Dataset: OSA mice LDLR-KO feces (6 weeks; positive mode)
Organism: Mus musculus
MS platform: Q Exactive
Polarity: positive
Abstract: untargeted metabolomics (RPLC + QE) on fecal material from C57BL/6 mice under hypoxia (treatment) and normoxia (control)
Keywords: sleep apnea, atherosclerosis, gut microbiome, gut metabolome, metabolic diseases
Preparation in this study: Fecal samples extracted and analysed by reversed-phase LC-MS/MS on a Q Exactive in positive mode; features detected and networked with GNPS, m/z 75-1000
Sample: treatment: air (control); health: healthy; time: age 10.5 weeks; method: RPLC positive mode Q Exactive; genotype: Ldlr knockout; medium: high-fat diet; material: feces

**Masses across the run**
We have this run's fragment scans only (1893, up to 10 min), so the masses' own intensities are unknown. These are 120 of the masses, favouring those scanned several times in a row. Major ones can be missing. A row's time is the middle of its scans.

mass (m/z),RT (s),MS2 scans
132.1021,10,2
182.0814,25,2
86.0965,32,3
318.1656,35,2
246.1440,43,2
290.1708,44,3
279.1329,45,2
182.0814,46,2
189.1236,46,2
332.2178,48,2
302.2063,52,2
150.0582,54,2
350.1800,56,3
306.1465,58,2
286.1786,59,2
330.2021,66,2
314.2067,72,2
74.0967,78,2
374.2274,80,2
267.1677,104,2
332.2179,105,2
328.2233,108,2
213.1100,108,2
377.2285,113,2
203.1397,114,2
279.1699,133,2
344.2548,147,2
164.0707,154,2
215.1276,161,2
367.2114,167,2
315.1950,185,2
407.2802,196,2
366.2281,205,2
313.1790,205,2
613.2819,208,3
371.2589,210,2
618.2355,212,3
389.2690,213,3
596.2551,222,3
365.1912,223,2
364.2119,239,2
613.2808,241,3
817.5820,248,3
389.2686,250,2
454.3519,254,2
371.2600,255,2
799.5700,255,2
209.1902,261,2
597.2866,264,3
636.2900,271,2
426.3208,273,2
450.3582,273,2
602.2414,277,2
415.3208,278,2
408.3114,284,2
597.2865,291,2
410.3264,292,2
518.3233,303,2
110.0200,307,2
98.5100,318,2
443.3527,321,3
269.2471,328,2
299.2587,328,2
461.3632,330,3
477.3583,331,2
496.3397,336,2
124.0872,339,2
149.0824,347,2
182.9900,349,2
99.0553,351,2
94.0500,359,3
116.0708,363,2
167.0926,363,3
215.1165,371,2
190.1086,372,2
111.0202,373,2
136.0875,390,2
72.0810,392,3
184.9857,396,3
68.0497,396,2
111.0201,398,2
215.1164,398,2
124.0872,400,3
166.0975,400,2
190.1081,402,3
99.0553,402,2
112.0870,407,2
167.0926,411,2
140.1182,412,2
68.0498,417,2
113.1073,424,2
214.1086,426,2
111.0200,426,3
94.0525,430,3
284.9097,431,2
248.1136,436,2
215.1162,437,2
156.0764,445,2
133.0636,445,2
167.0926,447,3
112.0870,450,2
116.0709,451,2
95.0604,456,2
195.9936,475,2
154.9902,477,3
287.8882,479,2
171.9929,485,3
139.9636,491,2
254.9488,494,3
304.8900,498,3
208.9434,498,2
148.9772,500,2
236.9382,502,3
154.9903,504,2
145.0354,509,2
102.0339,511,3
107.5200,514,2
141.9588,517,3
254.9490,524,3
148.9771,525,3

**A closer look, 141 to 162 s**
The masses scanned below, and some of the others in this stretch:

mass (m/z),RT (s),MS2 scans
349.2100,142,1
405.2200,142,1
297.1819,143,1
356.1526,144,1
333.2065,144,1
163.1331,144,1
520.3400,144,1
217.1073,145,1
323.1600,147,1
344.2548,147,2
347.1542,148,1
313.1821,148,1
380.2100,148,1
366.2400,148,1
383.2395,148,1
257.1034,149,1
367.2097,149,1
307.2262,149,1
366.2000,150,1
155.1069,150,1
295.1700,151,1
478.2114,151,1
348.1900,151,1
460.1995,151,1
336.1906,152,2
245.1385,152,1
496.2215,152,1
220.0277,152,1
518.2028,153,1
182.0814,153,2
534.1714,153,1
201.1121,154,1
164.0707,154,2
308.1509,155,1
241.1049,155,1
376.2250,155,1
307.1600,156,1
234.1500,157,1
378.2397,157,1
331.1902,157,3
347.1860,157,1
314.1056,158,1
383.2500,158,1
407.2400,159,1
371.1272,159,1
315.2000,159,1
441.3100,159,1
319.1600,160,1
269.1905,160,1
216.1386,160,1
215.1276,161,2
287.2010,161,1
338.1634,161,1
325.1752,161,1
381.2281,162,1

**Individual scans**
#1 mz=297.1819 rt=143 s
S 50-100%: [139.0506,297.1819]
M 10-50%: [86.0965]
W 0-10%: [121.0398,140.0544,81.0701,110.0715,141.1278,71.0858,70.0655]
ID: Tentative composition C15H25N2O4+. A better scan would help confirm this. Confidence 0.70.
Peak formulas, by exact mass:
  81.0701: C6H9+
  86.0965: C5H12N+
  121.0398: C6H5N2O+
  139.0506: C6H7N2O2+
  141.1278: C9H17O+
  297.1819: C15H25N2O4+ (precursor)

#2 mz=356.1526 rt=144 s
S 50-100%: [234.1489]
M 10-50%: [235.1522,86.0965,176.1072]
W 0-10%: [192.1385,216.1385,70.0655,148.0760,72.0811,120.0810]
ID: Small ions: 86.0965 C5H12N+, 70.0655 C4H8N+. Often a marker: 86.0965 (leucine or isoleucine immonium); isomers are possible. Tentative formulas, best first: C17H26NO5S+, score 0.43. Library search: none.

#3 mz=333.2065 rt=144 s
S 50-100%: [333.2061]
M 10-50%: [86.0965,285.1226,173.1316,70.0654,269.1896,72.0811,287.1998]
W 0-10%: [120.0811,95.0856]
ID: Mass differences fit CH2O2 to 287.1998, CH2O2 + H2O to 269.1896. Small ions: 120.0811 C8H10N+, 95.0856 C7H11+, 86.0965 C5H12N+, 72.0811 C4H10N+, 70.0654 C4H8N+. Often a marker: 120.0811 (phenylalanine immonium), 86.0965 (leucine or isoleucine immonium), 70.0654 (proline immonium); isomers are possible. No confident formula. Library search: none.

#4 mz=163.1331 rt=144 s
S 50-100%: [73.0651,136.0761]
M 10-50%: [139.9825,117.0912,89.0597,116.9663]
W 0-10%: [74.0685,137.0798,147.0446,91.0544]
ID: Likely Diethylene glycol diethyl ether, CCOCCOCCOCC (C8H18O3, [M+H]+). Confidence 0.72.
Candidates for C8H18O3 [M+H]+, with the chance of each:
  Diethylene glycol diethyl ether, CCOCCOCCOCC 72%
  none of these 28%
Peak formulas, by exact mass:
  73.0651: C4H9O+
  89.0597: C4H9O2+
  117.0912: C6H13O2+

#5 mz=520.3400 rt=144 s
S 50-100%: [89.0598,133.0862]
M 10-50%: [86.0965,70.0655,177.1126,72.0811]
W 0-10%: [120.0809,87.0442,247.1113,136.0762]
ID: Small ions: 120.0809 C8H10N+, 89.0598 C4H9O2+, 87.0442 C4H7O2+, 86.0965 C5H12N+, 72.0811 C4H10N+, 70.0655 C4H8N+. Often a marker: 89.0598 (polyethylene glycol unit), 86.0965 (leucine or isoleucine immonium), 70.0655 (proline immonium); isomers are possible. No confident formula. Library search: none.

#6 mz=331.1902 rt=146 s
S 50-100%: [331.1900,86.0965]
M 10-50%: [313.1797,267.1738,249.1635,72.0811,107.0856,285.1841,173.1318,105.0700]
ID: Mass differences fit H2O to 313.1797, CH2O2 to 285.1841, CH2O2 + H2O to 267.1738. Small ions: 107.0856 C8H11+, 105.0700 C8H9+, 86.0965 C5H12N+, 72.0811 C4H10N+. Often a marker: 86.0965 (leucine or isoleucine immonium); isomers are possible. No confident formula. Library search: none.

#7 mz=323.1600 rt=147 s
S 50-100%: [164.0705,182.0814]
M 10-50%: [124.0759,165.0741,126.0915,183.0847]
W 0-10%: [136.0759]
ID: Tentative composition C16H23N2O5+. Confidence 0.51.
Peak formulas, by exact mass:
  124.0759: C7H10NO+
  126.0915: C7H12NO+
  136.0759: C8H10NO+
  164.0705: C9H10NO2+
  182.0814: C9H12NO3+

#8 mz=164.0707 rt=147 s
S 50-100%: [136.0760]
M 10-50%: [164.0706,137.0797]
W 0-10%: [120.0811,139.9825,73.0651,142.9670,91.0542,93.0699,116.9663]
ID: Tentatively Tyrosine, NC(Cc1ccc(O)cc1)C(=O)O or a related isomer (C9H11NO3, [M+H-H2O]+). Confidence 0.57.
Candidates for C9H11NO3 [M+H-H2O]+, with the chance of each:
  Tyrosine, NC(Cc1ccc(O)cc1)C(=O)O 7%
  3-Hydroxyphenylalanine, NC(Cc1cccc(O)c1)C(=O)O 3%
  none of these 90%
Peak formulas, by exact mass:
  91.0542: C7H7+
  120.0811: C8H10N+
  136.0760: C8H10NO+
  164.0706: C9H10NO2+ (precursor)

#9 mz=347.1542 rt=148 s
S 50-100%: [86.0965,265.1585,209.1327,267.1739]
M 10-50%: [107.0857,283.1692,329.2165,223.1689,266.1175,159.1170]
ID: Small ions: 159.1170 C12H15+, 107.0857 C8H11+, 86.0965 C5H12N+. Often a marker: 86.0965 (leucine or isoleucine immonium); isomers are possible. Tentative formulas, best first: C17H23N4O2S+, score 0.14. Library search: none.

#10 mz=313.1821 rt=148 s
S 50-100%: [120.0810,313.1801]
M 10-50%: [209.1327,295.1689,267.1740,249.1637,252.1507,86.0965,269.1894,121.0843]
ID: Small ions: 86.0965 C5H12N+. No confident formula. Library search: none.

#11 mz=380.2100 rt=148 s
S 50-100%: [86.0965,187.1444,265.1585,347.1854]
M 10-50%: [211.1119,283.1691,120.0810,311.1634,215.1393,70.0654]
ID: Small ions: 120.0810 C8H10N+, 86.0965 C5H12N+, 70.0654 C4H8N+. Often a marker: 120.0810 (phenylalanine immonium), 86.0965 (leucine or isoleucine immonium), 70.0654 (proline immonium); isomers are possible. No confident formula. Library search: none.

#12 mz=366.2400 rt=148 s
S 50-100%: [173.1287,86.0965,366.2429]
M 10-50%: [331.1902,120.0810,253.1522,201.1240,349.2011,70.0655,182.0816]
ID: Small ions: 120.0810 C8H10N+, 86.0965 C5H12N+, 70.0655 C4H8N+. Often a marker: 120.0810 (phenylalanine immonium), 86.0965 (leucine or isoleucine immonium), 70.0655 (proline immonium); isomers are possible. No confident formula. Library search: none.

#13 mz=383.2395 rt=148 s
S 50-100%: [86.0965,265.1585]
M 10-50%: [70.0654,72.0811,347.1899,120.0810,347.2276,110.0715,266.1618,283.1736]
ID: Tentative composition C17H31N6O4+. The call may need more than this one scan. Confidence 0.62.
Peak formulas, by exact mass:
  70.0654: C4H8N+
  72.0811: C4H10N+
  86.0965: C5H12N+
  110.0715: C5H8N3+
  120.0810: C8H10N+
  266.1618: C12H20N5O2+

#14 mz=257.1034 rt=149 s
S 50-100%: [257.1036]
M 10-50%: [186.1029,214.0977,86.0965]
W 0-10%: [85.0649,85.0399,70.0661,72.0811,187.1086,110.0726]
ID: Likely Lumiflavin, Cc1cc2nc3c(O)nc(=O)nc-3n(C)c2cc1C (C13H12N4O2, [M+H]+). Confidence 0.77. Class: Pteridines and derivatives.
Candidates for C13H12N4O2 [M+H]+, with the chance of each:
  Lumiflavin, Cc1cc2nc3c(O)nc(=O)nc-3n(C)c2cc1C 77%
  none of these 23%
Peak formulas, by exact mass:
  70.0661: C4H8N+
  85.0399: C3H5N2O+
  85.0649: C5H9O+
  186.1029: C11H12N3+
  214.0977: C12H12N3O+
  257.1036: C13H13N4O2+ (precursor)

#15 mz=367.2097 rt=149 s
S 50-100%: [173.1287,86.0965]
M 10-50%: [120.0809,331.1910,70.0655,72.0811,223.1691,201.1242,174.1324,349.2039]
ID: Mass differences fit 2 H2O to 331.1910. Small ions: 120.0809 C8H10N+, 86.0965 C5H12N+, 72.0811 C4H10N+, 70.0655 C4H8N+. Often a marker: 120.0809 (phenylalanine immonium), 86.0965 (leucine or isoleucine immonium), 70.0655 (proline immonium); isomers are possible. No confident formula. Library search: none.

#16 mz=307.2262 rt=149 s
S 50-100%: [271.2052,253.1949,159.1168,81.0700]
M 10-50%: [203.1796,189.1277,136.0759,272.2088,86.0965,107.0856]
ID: Mass differences fit 2 H2O to 271.2052, 3 H2O to 253.1949. Small ions: 159.1168 C12H15+, 107.0856 C8H11+, 86.0965 C5H12N+, 81.0700 C6H9+. Often a marker: 86.0965 (leucine or isoleucine immonium); isomers are possible. No confident formula. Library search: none.

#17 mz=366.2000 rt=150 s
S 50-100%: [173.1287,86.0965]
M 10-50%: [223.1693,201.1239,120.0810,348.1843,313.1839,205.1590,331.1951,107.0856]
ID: Ion C18H28N3O5+, likely [M+H]+ of C18H27N3O5; structure open. A better scan would help confirm this. Confidence 0.75.
Peak formulas, by exact mass:
  86.0965: C5H12N+
  107.0856: C8H11+
  120.0810: C8H10N+
  173.1287: C8H17N2O2+
  201.1239: C9H17N2O3+
  205.1590: C14H21O+
  223.1693: C14H23O2+

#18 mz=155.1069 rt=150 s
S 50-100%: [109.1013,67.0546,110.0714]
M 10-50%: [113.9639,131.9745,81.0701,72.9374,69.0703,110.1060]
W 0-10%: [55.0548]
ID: Ion C9H15O2+, likely [M+H]+ of C9H14O2; structure open. Confidence 0.87.
Peak formulas, by exact mass:
  55.0548: C4H7+
  67.0546: C5H7+
  69.0703: C5H9+
  81.0701: C6H9+
  109.1013: C8H13+

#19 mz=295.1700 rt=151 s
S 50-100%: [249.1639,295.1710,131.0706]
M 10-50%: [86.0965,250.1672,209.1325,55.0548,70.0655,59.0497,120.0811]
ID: Mass differences fit CH2O2 to 249.1639. Small ions: 120.0811 C8H10N+, 86.0965 C5H12N+, 70.0655 C4H8N+, 59.0497 C3H7O+, 55.0548 C4H7+. Often a marker: 86.0965 (leucine or isoleucine immonium), 70.0655 (proline immonium); isomers are possible. Tentative formulas, best first: C12H27N2O4S+, score 0.40. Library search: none.

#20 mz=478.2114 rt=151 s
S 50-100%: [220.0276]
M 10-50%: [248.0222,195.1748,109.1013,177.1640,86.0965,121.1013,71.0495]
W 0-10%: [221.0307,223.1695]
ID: Small ions: 121.1013 C9H13+, 109.1013 C8H13+, 86.0965 C5H12N+. Tentative formulas, best first: C21H36NO9S+, score 0.16. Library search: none.

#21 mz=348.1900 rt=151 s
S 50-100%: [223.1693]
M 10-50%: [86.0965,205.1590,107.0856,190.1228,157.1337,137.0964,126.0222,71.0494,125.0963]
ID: Comes out with scan 17, and together they fit one molecule, C18H27N3O5, as [M+H]+ there and [M+H-H2O]+ here. Going by this scan only: Small ions: 107.0856 C8H11+, 86.0965 C5H12N+. Often a marker: 86.0965 (leucine or isoleucine immonium); isomers are possible. No confident formula. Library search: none.

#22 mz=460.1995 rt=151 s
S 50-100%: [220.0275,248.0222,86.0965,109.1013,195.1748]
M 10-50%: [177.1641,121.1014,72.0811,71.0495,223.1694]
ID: Tentative formulas, best first: C21H34NO8S+, score 0.62. Assuming C21H34NO8S+: fragment formulas: 248.0222 C8H10NO6S+, 223.1694 C14H23O2+, 220.0275 C7H10NO5S+, 195.1748 C13H23O+, 177.1641 C13H21+, 121.1014 C9H13+, 109.1013 C8H13+, 86.0965 C5H12N+, 72.0811 C4H10N+, 71.0495 C4H7O+. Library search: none.

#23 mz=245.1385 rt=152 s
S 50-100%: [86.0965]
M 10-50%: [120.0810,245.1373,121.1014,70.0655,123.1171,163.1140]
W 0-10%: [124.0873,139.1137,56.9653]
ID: Small ions: 123.1171 C9H15+, 121.1014 C9H13+, 120.0810 C8H10N+, 86.0965 C5H12N+, 70.0655 C4H8N+. Often a marker: 120.0810 (phenylalanine immonium), 86.0965 (leucine or isoleucine immonium); isomers are possible. Tentative formulas, best first: C13H17N4O+, score 0.28. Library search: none.

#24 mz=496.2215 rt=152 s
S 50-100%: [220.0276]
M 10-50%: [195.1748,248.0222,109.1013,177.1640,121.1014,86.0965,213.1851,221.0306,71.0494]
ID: Small ions: 121.1014 C9H13+, 109.1013 C8H13+, 86.0965 C5H12N+. Tentative formulas, best first: C21H38NO10S+, score 0.39. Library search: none.

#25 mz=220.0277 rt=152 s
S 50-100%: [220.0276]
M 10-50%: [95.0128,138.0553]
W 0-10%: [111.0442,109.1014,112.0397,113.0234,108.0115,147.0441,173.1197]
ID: Ion C7H10NO5S+, likely [M+H]+ of C7H9NO5S; structure open. Confidence 0.70.
Candidates for C7H9NO5S [M+H]+, with the chance of each:
  O=C(NCCS(=O)(=O)O)c1ccco1 (in silico) 14%
  none of these 86%
Peak formulas, by exact mass:
  95.0128: C5H3O2+
  108.0115: C2H6NO2S+
  111.0442: C6H7O2+
  112.0397: C5H6NO2+
  113.0234: C5H5O3+
  138.0553: C7H8NO2+
  220.0276: C7H10NO5S+ (precursor)

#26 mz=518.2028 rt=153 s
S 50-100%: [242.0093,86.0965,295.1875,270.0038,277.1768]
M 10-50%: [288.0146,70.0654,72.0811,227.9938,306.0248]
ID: Small ions: 86.0965 C5H12N+, 72.0811 C4H10N+, 70.0654 C4H8N+. Often a marker: 86.0965 (leucine or isoleucine immonium), 70.0654 (proline immonium); isomers are possible. No confident formula. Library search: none.

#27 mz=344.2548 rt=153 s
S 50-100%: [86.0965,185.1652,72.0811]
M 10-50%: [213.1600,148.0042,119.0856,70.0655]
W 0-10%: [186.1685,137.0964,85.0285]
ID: Ion C17H34N3O4+, likely [M+H]+ of C17H33N3O4; structure open. Confidence 0.95.
Candidates for C17H33N3O4 [M+H]+, with the chance of each:
  Val-Ile-Ile, CCC(C)C(NC(=O)C(NC(=O)C(N)C(C)C)C(C)CC)C(=O)O 6%
  Val-Ile-Leu, CCC(C)C(NC(=O)C(N)C(C)C)C(=O)NC(CC(C)C)C(=O)O 4%
  Val-Leu-Ile, CCC(C)C(NC(=O)C(CC(C)C)NC(=O)C(N)C(C)C)C(=O)O 3%
  none of these 87%
Peak formulas, by exact mass:
  70.0655: C4H8N+
  72.0811: C4H10N+
  85.0285: C4H5O2+
  86.0965: C5H12N+
  119.0856: C9H11+
  137.0964: C9H13O+
  185.1652: C10H21N2O+
  213.1600: C11H21N2O2+

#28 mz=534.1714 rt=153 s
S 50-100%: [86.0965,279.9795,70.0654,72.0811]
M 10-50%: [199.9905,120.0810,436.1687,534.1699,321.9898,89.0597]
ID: Small ions: 120.0810 C8H10N+, 89.0597 C4H9O2+, 86.0965 C5H12N+, 72.0811 C4H10N+, 70.0654 C4H8N+. Often a marker: 120.0810 (phenylalanine immonium), 89.0597 (polyethylene glycol unit), 86.0965 (leucine or isoleucine immonium); isomers are possible. No confident formula. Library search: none.

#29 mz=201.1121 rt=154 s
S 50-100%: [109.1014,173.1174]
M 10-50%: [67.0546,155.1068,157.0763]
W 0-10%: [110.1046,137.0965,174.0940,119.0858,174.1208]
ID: Tentatively Camphoric acid, CC1(C(=O)O)CCC(C(=O)O)C1(C)C (C10H16O4, [M+H]+). Confidence 0.62.
Candidates for C10H16O4 [M+H]+, with the chance of each:
  Camphoric acid, CC1(C(=O)O)CCC(C(=O)O)C1(C)C 62%
  none of these 38%
Peak formulas, by exact mass:
  67.0546: C5H7+
  109.1014: C8H13+
  119.0858: C9H11+
  137.0965: C9H13O+
  155.1068: C9H15O2+
  173.1174: C9H17O3+

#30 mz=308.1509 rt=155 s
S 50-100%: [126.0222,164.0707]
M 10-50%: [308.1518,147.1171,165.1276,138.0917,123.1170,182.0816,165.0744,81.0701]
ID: Ion C13H26NO5S+, likely [M+H]+ of C13H25NO5S; structure open. Confidence 0.83.
Peak formulas, by exact mass:
  81.0701: C6H9+
  123.1170: C9H15+
  126.0222: C2H8NO3S+
  138.0917: C8H12NO+
  147.1171: C11H15+
  164.0707: C9H10NO2+
  165.1276: C11H17O+
  308.1518: C13H26NO5S+ (precursor)

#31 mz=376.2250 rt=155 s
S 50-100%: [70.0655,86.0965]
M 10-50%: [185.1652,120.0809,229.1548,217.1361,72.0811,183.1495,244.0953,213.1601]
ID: Ion C20H30N3O4+, likely [M+H]+ of C20H29N3O4; structure open. Confidence 0.72.
Peak formulas, by exact mass:
  70.0655: C4H8N+
  72.0811: C4H10N+
  86.0965: C5H12N+
  120.0809: C8H10N+
  183.1495: C10H19N2O+
  185.1652: C10H21N2O+
  213.1601: C11H21N2O2+
  229.1548: C11H21N2O3+
  244.0953: C14H14NO3+

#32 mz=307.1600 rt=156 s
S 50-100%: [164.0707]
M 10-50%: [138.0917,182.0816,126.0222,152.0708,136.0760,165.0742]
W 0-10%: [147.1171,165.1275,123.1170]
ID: No confident formula. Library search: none.

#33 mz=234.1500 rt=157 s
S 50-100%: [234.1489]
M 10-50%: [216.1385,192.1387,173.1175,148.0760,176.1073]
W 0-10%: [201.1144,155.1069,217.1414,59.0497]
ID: The ion is C14H20NO2+. Confidence 0.99.
Peak formulas, by exact mass:
  59.0497: C3H7O+
  148.0760: C9H10NO+
  155.1069: C9H15O2+
  176.1073: C11H14NO+
  192.1387: C12H18NO+
  201.1144: C13H15NO+•
  216.1385: C14H18NO+
  234.1489: C14H20NO2+ (precursor)

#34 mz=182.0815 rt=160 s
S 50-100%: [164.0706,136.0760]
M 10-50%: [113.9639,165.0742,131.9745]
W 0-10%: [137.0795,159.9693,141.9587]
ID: This mass peaks at the same time as that of scan 8, and the two masses fit one molecule, C9H11NO3, as [M+H-H2O]+ there and [M+H]+ here. That would make the ion C9H12NO3+.
Peak formulas, by exact mass:
  136.0760: C8H10NO+
  164.0706: C9H10NO2+

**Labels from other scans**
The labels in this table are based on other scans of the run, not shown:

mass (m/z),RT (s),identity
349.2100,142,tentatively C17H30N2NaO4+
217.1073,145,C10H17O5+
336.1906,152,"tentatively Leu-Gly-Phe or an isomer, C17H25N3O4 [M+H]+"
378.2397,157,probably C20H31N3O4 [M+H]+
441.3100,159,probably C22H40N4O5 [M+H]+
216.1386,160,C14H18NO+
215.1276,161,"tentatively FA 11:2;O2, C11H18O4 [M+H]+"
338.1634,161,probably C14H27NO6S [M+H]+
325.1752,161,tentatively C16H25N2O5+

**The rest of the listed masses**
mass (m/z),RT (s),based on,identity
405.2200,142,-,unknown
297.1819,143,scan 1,tentatively C15H25N2O4+
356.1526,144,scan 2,unknown
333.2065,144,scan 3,unknown
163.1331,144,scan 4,"likely Diethylene glycol diethyl ether, C8H18O3 [M+H]+, usually a lab contaminant"
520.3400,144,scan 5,unknown
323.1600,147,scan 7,tentatively C16H23N2O5+
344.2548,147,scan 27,probably C17H33N3O4 [M+H]+
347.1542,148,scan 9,unknown
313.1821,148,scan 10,unknown
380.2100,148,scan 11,unknown
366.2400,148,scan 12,unknown
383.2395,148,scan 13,tentatively C17H31N6O4+
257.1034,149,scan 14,"likely Lumiflavin, C13H12N4O2 [M+H]+"
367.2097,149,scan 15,unknown
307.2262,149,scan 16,unknown
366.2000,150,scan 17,probably C18H27N3O5 [M+H]+
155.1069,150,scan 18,probably C9H14O2 [M+H]+
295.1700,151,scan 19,unknown
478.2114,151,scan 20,unknown
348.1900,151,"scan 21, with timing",probably [M+H-H2O]+ of the molecule that gives 366.2000 (C18H27N3O5)
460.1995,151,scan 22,unknown
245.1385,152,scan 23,unknown
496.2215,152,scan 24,unknown
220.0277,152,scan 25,probably C7H9NO5S [M+H]+
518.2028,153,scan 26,unknown
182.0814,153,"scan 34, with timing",probably [M+H]+ of the molecule that gives 164.0707 (tentatively Tyrosine or an isomer)
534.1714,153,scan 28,unknown
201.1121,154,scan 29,"tentatively Camphoric acid, C10H16O4 [M+H]+"
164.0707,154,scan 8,"tentatively Tyrosine or an isomer, C9H11NO3 [M+H-H2O]+"
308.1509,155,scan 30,probably C13H25NO5S [M+H]+
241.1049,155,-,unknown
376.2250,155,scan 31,probably C20H29N3O4 [M+H]+
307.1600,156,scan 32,unknown
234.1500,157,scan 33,C14H20NO2+
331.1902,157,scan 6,unknown
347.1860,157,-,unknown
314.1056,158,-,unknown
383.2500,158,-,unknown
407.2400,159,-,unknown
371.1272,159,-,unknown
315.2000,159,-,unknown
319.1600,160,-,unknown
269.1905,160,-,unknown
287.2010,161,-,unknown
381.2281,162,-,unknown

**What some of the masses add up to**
- At 150 s, 2 masses probably come from one molecule, C18H27N3O5: 366.2000 [M+H]+ and 348.1900 [M+H-H2O]+.
- At 154 s, 2 masses probably come from one molecule, tentatively Tyrosine or an isomer (C9H11NO3): 164.0707 [M+H-H2O]+ and 182.0814 [M+H]+.